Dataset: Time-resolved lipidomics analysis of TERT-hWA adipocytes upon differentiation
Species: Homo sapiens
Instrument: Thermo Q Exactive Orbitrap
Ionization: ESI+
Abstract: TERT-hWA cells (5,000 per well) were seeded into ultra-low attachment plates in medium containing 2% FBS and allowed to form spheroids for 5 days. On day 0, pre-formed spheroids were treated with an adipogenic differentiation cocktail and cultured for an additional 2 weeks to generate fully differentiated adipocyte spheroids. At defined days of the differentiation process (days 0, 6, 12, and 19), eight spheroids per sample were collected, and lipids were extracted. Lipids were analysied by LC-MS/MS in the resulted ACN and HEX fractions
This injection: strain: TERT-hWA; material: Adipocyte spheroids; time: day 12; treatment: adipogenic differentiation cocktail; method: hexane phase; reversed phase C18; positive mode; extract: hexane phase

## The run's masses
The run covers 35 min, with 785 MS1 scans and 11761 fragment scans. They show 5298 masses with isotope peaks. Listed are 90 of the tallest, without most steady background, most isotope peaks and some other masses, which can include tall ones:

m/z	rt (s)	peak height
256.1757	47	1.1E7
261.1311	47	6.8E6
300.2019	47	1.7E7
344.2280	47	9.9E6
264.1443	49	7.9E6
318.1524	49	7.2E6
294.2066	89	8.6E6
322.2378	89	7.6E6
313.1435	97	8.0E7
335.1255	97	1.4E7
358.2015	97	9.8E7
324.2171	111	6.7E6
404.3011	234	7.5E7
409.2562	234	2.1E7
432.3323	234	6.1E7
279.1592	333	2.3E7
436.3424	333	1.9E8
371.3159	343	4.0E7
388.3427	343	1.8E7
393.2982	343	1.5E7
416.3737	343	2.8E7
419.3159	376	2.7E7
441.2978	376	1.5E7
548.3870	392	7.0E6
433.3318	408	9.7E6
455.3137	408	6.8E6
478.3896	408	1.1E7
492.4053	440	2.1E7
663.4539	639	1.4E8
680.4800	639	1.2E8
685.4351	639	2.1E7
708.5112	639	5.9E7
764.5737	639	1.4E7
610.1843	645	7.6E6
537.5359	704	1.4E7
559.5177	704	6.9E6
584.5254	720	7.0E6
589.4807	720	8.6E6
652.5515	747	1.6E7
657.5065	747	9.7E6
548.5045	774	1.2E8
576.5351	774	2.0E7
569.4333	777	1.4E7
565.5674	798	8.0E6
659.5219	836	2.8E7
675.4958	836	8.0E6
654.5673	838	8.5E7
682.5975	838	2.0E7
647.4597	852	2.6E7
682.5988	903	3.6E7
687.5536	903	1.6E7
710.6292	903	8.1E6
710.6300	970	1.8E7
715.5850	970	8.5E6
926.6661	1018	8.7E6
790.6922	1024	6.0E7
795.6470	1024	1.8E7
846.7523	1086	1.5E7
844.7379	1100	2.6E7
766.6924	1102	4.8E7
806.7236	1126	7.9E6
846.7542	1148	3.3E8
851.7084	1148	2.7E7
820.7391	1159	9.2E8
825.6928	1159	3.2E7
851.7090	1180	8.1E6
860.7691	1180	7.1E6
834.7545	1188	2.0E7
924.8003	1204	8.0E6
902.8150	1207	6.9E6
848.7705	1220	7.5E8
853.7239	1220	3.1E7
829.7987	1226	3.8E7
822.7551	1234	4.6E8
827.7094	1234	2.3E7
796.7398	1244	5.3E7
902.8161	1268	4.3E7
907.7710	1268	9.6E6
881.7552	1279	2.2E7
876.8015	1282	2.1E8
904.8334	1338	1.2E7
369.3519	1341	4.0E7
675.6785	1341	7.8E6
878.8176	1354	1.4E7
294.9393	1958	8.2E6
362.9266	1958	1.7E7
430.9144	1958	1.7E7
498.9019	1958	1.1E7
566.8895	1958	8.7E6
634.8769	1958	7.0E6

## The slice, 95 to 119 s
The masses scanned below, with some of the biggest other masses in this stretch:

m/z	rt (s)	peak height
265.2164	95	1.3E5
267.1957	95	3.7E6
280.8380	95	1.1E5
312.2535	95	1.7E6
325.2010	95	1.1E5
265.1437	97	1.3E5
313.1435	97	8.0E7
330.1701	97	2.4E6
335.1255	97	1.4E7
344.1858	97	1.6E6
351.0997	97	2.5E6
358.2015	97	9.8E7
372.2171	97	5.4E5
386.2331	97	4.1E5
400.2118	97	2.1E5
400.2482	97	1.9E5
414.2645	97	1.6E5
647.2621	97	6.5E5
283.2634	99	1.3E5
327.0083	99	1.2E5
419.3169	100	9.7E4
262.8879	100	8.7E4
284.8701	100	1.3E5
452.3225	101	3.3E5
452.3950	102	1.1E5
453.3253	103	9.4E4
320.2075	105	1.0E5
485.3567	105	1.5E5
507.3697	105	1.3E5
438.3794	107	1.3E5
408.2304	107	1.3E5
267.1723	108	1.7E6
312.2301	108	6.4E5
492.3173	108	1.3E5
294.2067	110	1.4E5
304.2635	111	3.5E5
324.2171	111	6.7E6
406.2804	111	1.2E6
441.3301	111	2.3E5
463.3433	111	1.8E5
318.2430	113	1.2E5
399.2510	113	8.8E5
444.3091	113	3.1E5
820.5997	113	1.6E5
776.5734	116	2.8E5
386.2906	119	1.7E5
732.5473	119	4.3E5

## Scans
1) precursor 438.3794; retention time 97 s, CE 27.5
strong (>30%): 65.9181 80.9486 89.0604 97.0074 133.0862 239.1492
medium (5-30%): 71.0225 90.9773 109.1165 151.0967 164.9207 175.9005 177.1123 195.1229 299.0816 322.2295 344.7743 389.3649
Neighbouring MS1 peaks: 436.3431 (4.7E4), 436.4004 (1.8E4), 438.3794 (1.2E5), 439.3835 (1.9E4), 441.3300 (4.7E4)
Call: Ion C23H52NO6+, likely [M+NH4]+ of C23H48O6; structure open. (p = 0.89). Likely class: Organooxygen compounds.
Peak formulas, by exact mass: 151.0967: C6H15O4+; 195.1229: C8H19O5+; 239.1492: C10H23O6+ (loss of C13H29N)
Ranked candidates for C23H48O6 [M+NH4]+: 2-[2-[2-[2-(2-tridecoxyethoxy)ethoxy]ethoxy]ethoxy]ethanol, CCCCCCCCCCCCCOCCOCCOCCOCCOCCO 30%; CCCCCCCCCCCC(C)OCCOCCOCCOCCOCCO (in silico) 5%; other 65%

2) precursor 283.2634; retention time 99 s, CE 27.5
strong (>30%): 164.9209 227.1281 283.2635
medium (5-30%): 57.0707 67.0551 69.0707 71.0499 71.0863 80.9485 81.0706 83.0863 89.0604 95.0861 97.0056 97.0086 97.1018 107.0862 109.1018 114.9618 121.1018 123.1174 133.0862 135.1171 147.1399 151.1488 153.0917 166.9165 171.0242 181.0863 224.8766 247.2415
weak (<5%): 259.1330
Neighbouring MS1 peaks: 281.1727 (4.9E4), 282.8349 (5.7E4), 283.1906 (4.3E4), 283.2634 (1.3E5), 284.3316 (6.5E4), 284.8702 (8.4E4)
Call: Ion C18H35O2+, likely [M+H]+ of C18H34O2; structure open. Some main peaks are unassigned, so the spectrum may be mixed.

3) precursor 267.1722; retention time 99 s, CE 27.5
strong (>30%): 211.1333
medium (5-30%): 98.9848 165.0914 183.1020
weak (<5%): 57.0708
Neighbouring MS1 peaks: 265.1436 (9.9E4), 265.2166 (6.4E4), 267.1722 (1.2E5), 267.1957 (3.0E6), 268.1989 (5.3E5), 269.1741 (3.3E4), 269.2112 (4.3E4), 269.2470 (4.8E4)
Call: Ion formula C12H28O4P+; adduct and structure open. A better scan would help confirm this. Some main peaks are unassigned, so the spectrum may be mixed. The spectrum may be mixed.

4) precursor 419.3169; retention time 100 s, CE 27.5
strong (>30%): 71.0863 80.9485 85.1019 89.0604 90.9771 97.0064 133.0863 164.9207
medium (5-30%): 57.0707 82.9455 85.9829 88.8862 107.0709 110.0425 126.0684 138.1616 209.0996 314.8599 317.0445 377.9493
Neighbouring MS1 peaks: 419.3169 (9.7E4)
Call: Small ions: 133.0863 C6H13O3+, 107.0709 C4H11O3+, 89.0604 C4H9O2+, 85.1019 C6H13+, 71.0863 C5H11+, 57.0707 C4H9+. Often a marker: 133.0863 (polyethylene glycol unit), 89.0604 (polyethylene glycol unit); isomers are possible. No formula scored well. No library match.

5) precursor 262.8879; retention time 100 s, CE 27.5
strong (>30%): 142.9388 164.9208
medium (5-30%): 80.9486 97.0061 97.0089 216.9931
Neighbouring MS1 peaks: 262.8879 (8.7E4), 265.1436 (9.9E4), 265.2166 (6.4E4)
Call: Reads as inorganic or metal-containing ion. (p = 0.80)

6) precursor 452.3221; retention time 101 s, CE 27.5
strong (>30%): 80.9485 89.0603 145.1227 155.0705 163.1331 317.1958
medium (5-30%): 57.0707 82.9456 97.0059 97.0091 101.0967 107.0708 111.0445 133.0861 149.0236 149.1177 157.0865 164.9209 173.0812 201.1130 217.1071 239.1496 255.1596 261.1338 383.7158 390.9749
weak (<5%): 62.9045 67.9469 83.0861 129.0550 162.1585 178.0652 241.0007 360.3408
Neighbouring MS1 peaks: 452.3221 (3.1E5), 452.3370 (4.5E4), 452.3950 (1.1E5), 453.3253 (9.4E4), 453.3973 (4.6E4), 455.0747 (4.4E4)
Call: Likely Bis[2-(2-butoxyethoxy)ethyl] hexandioate, CCCCOCCOCCOC(=O)CCCCC(=O)OCCOCCOCCCC (C22H42O8, [M+NH4]+). (p = 0.70).
Peak formulas, by exact mass: 57.0707: C4H9+; 83.0861: C6H11+; 89.0603: C4H9O2+; 101.0967: C6H13O+; 107.0708: C4H11O3+; 111.0445: C6H7O2+; 129.0550: C6H9O3+; 133.0861: C6H13O3+; 145.1227: C8H17O2+; 149.0236: C8H5O3+; 149.1177: C7H17O3+; 155.0705: C8H11O3+; 157.0865: C8H13O3+; 163.1331: C8H19O3+; 173.0812: C8H13O4+; 201.1130: C10H17O4+; 217.1071: C10H17O5+; 239.1496: C10H23O6+
Ranked candidates for C22H42O8 [M+NH4]+: Bis[2-(2-butoxyethoxy)ethyl] hexandioate, CCCCOCCOCCOC(=O)CCCCC(=O)OCCOCCOCCCC 70%; other 30%

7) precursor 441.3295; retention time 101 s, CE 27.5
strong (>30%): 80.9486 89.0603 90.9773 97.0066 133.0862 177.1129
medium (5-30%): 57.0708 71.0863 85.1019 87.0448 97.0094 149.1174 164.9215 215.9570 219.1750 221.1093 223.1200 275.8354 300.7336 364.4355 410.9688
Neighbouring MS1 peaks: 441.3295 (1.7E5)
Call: Small ions: 149.1174 C7H17O3+, 89.0603 C4H9O2+, 87.0448 C4H7O2+, 85.1019 C6H13+, 71.0863 C5H11+, 57.0708 C4H9+. Often a marker: 89.0603 (polyethylene glycol unit); isomers are possible. No formula scored well. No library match.

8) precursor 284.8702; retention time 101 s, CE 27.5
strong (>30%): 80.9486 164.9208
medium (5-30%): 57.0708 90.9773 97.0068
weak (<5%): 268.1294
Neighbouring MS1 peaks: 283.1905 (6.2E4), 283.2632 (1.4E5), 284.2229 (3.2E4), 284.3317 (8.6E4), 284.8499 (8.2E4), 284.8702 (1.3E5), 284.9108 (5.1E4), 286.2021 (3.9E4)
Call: Reads as inorganic or metal-containing ion. (p = 0.80) The spectrum may be mixed.

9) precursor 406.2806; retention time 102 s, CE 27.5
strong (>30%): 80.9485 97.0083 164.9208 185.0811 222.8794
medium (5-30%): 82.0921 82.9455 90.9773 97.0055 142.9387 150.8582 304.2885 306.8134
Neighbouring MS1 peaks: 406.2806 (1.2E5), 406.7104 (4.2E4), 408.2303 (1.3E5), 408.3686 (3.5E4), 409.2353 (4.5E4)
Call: Tentative composition C20H40NO7+. Some main peaks are unassigned, so the spectrum may be mixed.

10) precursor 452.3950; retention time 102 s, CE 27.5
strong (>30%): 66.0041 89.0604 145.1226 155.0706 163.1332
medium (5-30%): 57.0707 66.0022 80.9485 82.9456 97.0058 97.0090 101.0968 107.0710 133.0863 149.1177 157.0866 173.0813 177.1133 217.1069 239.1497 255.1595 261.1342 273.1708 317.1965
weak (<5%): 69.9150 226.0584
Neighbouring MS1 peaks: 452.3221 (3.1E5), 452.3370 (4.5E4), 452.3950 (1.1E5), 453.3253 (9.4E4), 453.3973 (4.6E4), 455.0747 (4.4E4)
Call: Ion C24H54NO6+, likely [M+NH4]+ of C24H50O6; structure open. (p = 0.76) The spectrum may be mixed.
Peak formulas, by exact mass: 57.0707: C4H9+; 101.0968: C6H13O+; 107.0710: C4H11O3+; 145.1226: C8H17O2+; 149.1177: C7H17O3+; 155.0706: C8H11O3+; 157.0866: C8H13O3+; 163.1332: C8H19O3+; 173.0813: C8H13O4+; 239.1497: C10H23O6+
Ranked candidates for C24H50O6 [M+NH4]+: CCCCCCCCCCCCCCOCCOCCOCCOCCOCCO 19%; CCCCCCCCCCOCCOCCOCCOCCOCCOCCCC 9%; other 72%

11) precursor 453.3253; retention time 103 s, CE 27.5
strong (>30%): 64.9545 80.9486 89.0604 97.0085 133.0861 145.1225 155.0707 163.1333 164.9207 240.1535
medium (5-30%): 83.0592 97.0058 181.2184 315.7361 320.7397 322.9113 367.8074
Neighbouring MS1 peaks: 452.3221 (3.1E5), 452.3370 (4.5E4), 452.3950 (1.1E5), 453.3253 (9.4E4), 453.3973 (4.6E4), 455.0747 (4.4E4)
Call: Ion formula C22H46NO8+; adduct and structure open. The selected precursor is its M+1 isotope peak.

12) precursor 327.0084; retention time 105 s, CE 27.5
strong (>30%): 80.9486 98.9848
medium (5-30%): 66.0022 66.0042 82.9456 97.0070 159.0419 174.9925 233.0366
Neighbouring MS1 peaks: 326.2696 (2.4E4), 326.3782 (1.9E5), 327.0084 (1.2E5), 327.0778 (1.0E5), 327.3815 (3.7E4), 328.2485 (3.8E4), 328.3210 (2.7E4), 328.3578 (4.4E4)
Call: Tentative composition C9H19Cl3O4P+. The spectrum may be mixed.

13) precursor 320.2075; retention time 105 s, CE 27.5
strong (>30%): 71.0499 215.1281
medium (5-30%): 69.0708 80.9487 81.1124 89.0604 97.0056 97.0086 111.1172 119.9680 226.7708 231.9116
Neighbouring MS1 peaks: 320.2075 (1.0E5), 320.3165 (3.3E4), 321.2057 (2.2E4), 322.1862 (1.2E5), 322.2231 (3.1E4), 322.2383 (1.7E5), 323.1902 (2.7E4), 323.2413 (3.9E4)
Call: Likely Tributyrin (C4:0), CCCC(=O)OCC(COC(=O)CCC)OC(=O)CCC (C15H26O6, [M+NH4]+). (p = 0.77).
Peak formulas, by exact mass: 69.0708: C5H9+; 71.0499: C4H7O+; 89.0604: C4H9O2+; 111.1172: C8H15+; 215.1281: C11H19O4+ (loss of C4H11NO2)
Ranked candidates for C15H26O6 [M+NH4]+: Tributyrin (C4:0), CCCC(=O)OCC(COC(=O)CCC)OC(=O)CCC 77%; 2,3-bis(2-methylpropanoyloxy)propyl 2-methylpropanoate, CC(C)C(=O)OCC(COC(=O)C(C)C)OC(=O)C(C)C 4%; other 19%

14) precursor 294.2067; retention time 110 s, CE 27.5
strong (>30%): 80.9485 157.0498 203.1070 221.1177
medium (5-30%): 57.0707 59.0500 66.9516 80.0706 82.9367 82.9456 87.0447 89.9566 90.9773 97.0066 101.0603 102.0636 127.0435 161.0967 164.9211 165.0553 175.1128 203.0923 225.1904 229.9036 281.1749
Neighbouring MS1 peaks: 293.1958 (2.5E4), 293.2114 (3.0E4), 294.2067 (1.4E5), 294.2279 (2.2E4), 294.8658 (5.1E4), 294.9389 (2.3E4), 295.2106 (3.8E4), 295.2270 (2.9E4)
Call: Ion formula C17H28NO3+; adduct and structure open. Some main peaks are unassigned, so the spectrum may be mixed.

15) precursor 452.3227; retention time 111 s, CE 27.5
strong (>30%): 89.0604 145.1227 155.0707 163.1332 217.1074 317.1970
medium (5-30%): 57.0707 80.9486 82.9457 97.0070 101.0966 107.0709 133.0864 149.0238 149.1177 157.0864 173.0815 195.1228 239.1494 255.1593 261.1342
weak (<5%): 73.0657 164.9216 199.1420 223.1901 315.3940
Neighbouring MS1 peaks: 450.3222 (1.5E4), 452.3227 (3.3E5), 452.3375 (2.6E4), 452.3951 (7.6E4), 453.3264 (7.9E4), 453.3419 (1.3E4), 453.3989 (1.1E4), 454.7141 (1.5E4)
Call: Likely Bis[2-(2-butoxyethoxy)ethyl] hexandioate, CCCCOCCOCCOC(=O)CCCCC(=O)OCCOCCOCCCC (C22H42O8, [M+NH4]+). (p = 0.71).
Peak formulas, by exact mass: 57.0707: C4H9+; 73.0657: C4H9O+; 89.0604: C4H9O2+; 101.0966: C6H13O+; 107.0709: C4H11O3+; 133.0864: C6H13O3+; 145.1227: C8H17O2+; 149.0238: C8H5O3+; 149.1177: C7H17O3+; 155.0707: C8H11O3+; 157.0864: C8H13O3+; 163.1332: C8H19O3+; 173.0815: C8H13O4+; 195.1228: C8H19O5+; 217.1074: C10H17O5+; 239.1494: C10H23O6+
Ranked candidates for C22H42O8 [M+NH4]+: Bis[2-(2-butoxyethoxy)ethyl] hexandioate, CCCCOCCOCCOC(=O)CCCCC(=O)OCCOCCOCCCC 71%; other 29%

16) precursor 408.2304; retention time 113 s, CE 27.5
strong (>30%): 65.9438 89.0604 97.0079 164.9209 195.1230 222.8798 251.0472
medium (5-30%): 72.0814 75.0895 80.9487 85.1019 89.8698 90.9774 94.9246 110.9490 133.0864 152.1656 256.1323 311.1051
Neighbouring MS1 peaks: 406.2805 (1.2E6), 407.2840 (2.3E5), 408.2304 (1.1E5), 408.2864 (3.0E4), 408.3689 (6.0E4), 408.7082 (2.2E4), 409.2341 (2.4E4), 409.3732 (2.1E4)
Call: Small ions: 133.0864 C6H13O3+, 89.0604 C4H9O2+, 85.1019 C6H13+, 72.0814 C4H10N+. Often a marker: 133.0864 (polyethylene glycol unit), 89.0604 (polyethylene glycol unit); isomers are possible. No formula scored well. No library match. The spectrum may be mixed.

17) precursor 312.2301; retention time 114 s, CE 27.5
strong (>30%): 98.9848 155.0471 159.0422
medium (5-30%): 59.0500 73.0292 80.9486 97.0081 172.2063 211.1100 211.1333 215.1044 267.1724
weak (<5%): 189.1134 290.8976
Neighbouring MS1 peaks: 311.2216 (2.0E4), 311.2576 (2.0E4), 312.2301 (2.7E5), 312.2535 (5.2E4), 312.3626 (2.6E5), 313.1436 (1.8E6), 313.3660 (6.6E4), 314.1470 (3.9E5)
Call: Tentative composition C14H35NO4P+. (p = 0.72) Likely class: Organic phosphoric acids and derivatives. The spectrum may be mixed.
Peak formulas, by exact mass: 59.0500: C3H7O+; 98.9848: H4O4P+; 155.0471: C4H12O4P+ (loss of C10H23N); 172.2063: C11H26N+ (loss of C3H9O4P); 211.1100: C8H20O4P+ (loss of C6H15N); 267.1724: C12H28O4P+ (loss of C2H7N)
Ranked candidates for C14H31O4P [M+NH4]+: dibutyl hexyl phosphate, CCCCCCOP(=O)(OCCCC)OCCCC 11%; butyl ethyl octyl phosphate, CCCCCCCCOP(=O)(OCC)OCCCC 4%; other 85%

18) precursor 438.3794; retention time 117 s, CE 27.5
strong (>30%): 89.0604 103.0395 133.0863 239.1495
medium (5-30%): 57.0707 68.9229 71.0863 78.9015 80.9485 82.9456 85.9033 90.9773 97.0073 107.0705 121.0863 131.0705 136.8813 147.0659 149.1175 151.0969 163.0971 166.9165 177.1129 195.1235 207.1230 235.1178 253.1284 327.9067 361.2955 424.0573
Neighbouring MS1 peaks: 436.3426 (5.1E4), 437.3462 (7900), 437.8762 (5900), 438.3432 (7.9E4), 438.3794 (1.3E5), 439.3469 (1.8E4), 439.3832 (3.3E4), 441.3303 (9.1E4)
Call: Tentative composition C23H52NO6+. A better scan would help confirm this. (p = 0.72).
Peak formulas, by exact mass: 57.0707: C4H9+; 71.0863: C5H11+; 103.0395: C4H7O3+; 107.0705: C4H11O3+; 121.0863: C5H13O3+; 131.0705: C6H11O3+; 147.0659: C6H11O4+; 149.1175: C7H17O3+; 151.0969: C6H15O4+; 163.0971: C7H15O4+; 195.1235: C8H19O5+; 207.1230: C9H19O5+; 239.1495: C10H23O6+ (loss of C13H29N); 361.2955: C20H41O5+
Ranked candidates for C23H48O6 [M+NH4]+: 2-[2-[2-[2-(2-tridecoxyethoxy)ethoxy]ethoxy]ethoxy]ethanol, CCCCCCCCCCCCCOCCOCCOCCOCCOCCO 25%; CCCCCCCCC(CCCC)OCCOCCOCCOCCOCCO 3%; CCCCCCCC(CCCCC)OCCOCCOCCOCCOCCO 3%; other 69%

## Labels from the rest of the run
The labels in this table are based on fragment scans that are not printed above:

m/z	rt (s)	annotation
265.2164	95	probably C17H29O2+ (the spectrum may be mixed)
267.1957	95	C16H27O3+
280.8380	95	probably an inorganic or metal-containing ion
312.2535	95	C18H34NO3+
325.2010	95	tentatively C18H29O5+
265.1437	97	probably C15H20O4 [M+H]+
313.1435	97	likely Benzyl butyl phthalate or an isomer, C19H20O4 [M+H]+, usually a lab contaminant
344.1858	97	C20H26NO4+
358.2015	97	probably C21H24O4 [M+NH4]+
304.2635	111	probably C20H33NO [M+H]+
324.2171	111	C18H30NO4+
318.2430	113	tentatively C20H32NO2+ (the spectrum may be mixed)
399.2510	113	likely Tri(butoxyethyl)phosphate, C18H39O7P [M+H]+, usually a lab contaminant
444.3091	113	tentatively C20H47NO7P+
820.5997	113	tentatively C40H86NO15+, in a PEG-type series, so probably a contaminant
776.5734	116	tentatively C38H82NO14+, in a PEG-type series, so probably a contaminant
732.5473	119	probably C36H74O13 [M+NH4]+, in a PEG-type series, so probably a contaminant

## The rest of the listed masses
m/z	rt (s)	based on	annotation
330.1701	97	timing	probably [M+NH4]+ of the molecule that gives 313.1435 (likely Benzyl butyl phthalate or an isomer), usually a lab contaminant
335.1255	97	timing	probably [M+Na]+ of the molecule that gives 313.1435 (likely Benzyl butyl phthalate or an isomer), usually a lab contaminant
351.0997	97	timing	probably [M+K]+ of the molecule that gives 313.1435 (likely Benzyl butyl phthalate or an isomer), usually a lab contaminant
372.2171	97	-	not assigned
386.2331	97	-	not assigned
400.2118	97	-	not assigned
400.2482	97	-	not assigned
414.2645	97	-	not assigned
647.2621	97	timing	probably [2M+Na]+ of the molecule that gives 313.1435 (likely Benzyl butyl phthalate or an isomer), usually a lab contaminant
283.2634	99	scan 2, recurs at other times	probably C18H34O2 [M+H]+ (the spectrum may be mixed) (perhaps background, or a peak's tail)
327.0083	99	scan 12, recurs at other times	tentatively C9H19Cl3O4P+ (the spectrum may be mixed) (perhaps background, or a peak's tail)
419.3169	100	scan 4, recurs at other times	not assigned (perhaps background, or a peak's tail)
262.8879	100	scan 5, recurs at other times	probably an inorganic or metal-containing ion (perhaps background, or a peak's tail)
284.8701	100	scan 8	probably an inorganic or metal-containing ion
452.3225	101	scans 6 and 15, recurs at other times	likely Bis[2-(2-butoxyethoxy)ethyl] hexandioate, C22H42O8 [M+NH4]+, usually a lab contaminant (perhaps background, or a peak's tail)
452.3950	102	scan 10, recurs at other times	probably C24H50O6 [M+NH4]+ (the spectrum may be mixed) (perhaps background, or a peak's tail)
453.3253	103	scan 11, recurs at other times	perhaps an isotope peak of C22H46NO8+ (perhaps background, or a peak's tail)
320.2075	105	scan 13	likely Tributyrin (C4:0), C15H26O6 [M+NH4]+
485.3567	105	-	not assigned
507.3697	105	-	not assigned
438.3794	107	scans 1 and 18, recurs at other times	probably C23H48O6 [M+NH4]+ (perhaps background, or a peak's tail)
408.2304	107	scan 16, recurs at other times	not assigned (perhaps background, or a peak's tail)
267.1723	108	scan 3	probably C12H28O4P+ (the spectrum may be mixed)
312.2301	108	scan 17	tentatively C14H35NO4P+ (the spectrum may be mixed)
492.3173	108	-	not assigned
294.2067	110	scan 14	probably C17H28NO3+ (the spectrum may be mixed)
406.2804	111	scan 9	tentatively C20H40NO7+ (the spectrum may be mixed)
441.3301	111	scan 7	not assigned
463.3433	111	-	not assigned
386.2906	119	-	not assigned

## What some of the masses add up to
- At 97 s, 5 masses probably come from one molecule, likely Benzyl butyl phthalate or an isomer (C19H20O4), usually a lab contaminant: 313.1435 [M+H]+, 335.1255 [M+Na]+, 330.1701 [M+NH4]+, 351.0997 [M+K]+ and 647.2621 [2M+Na]+.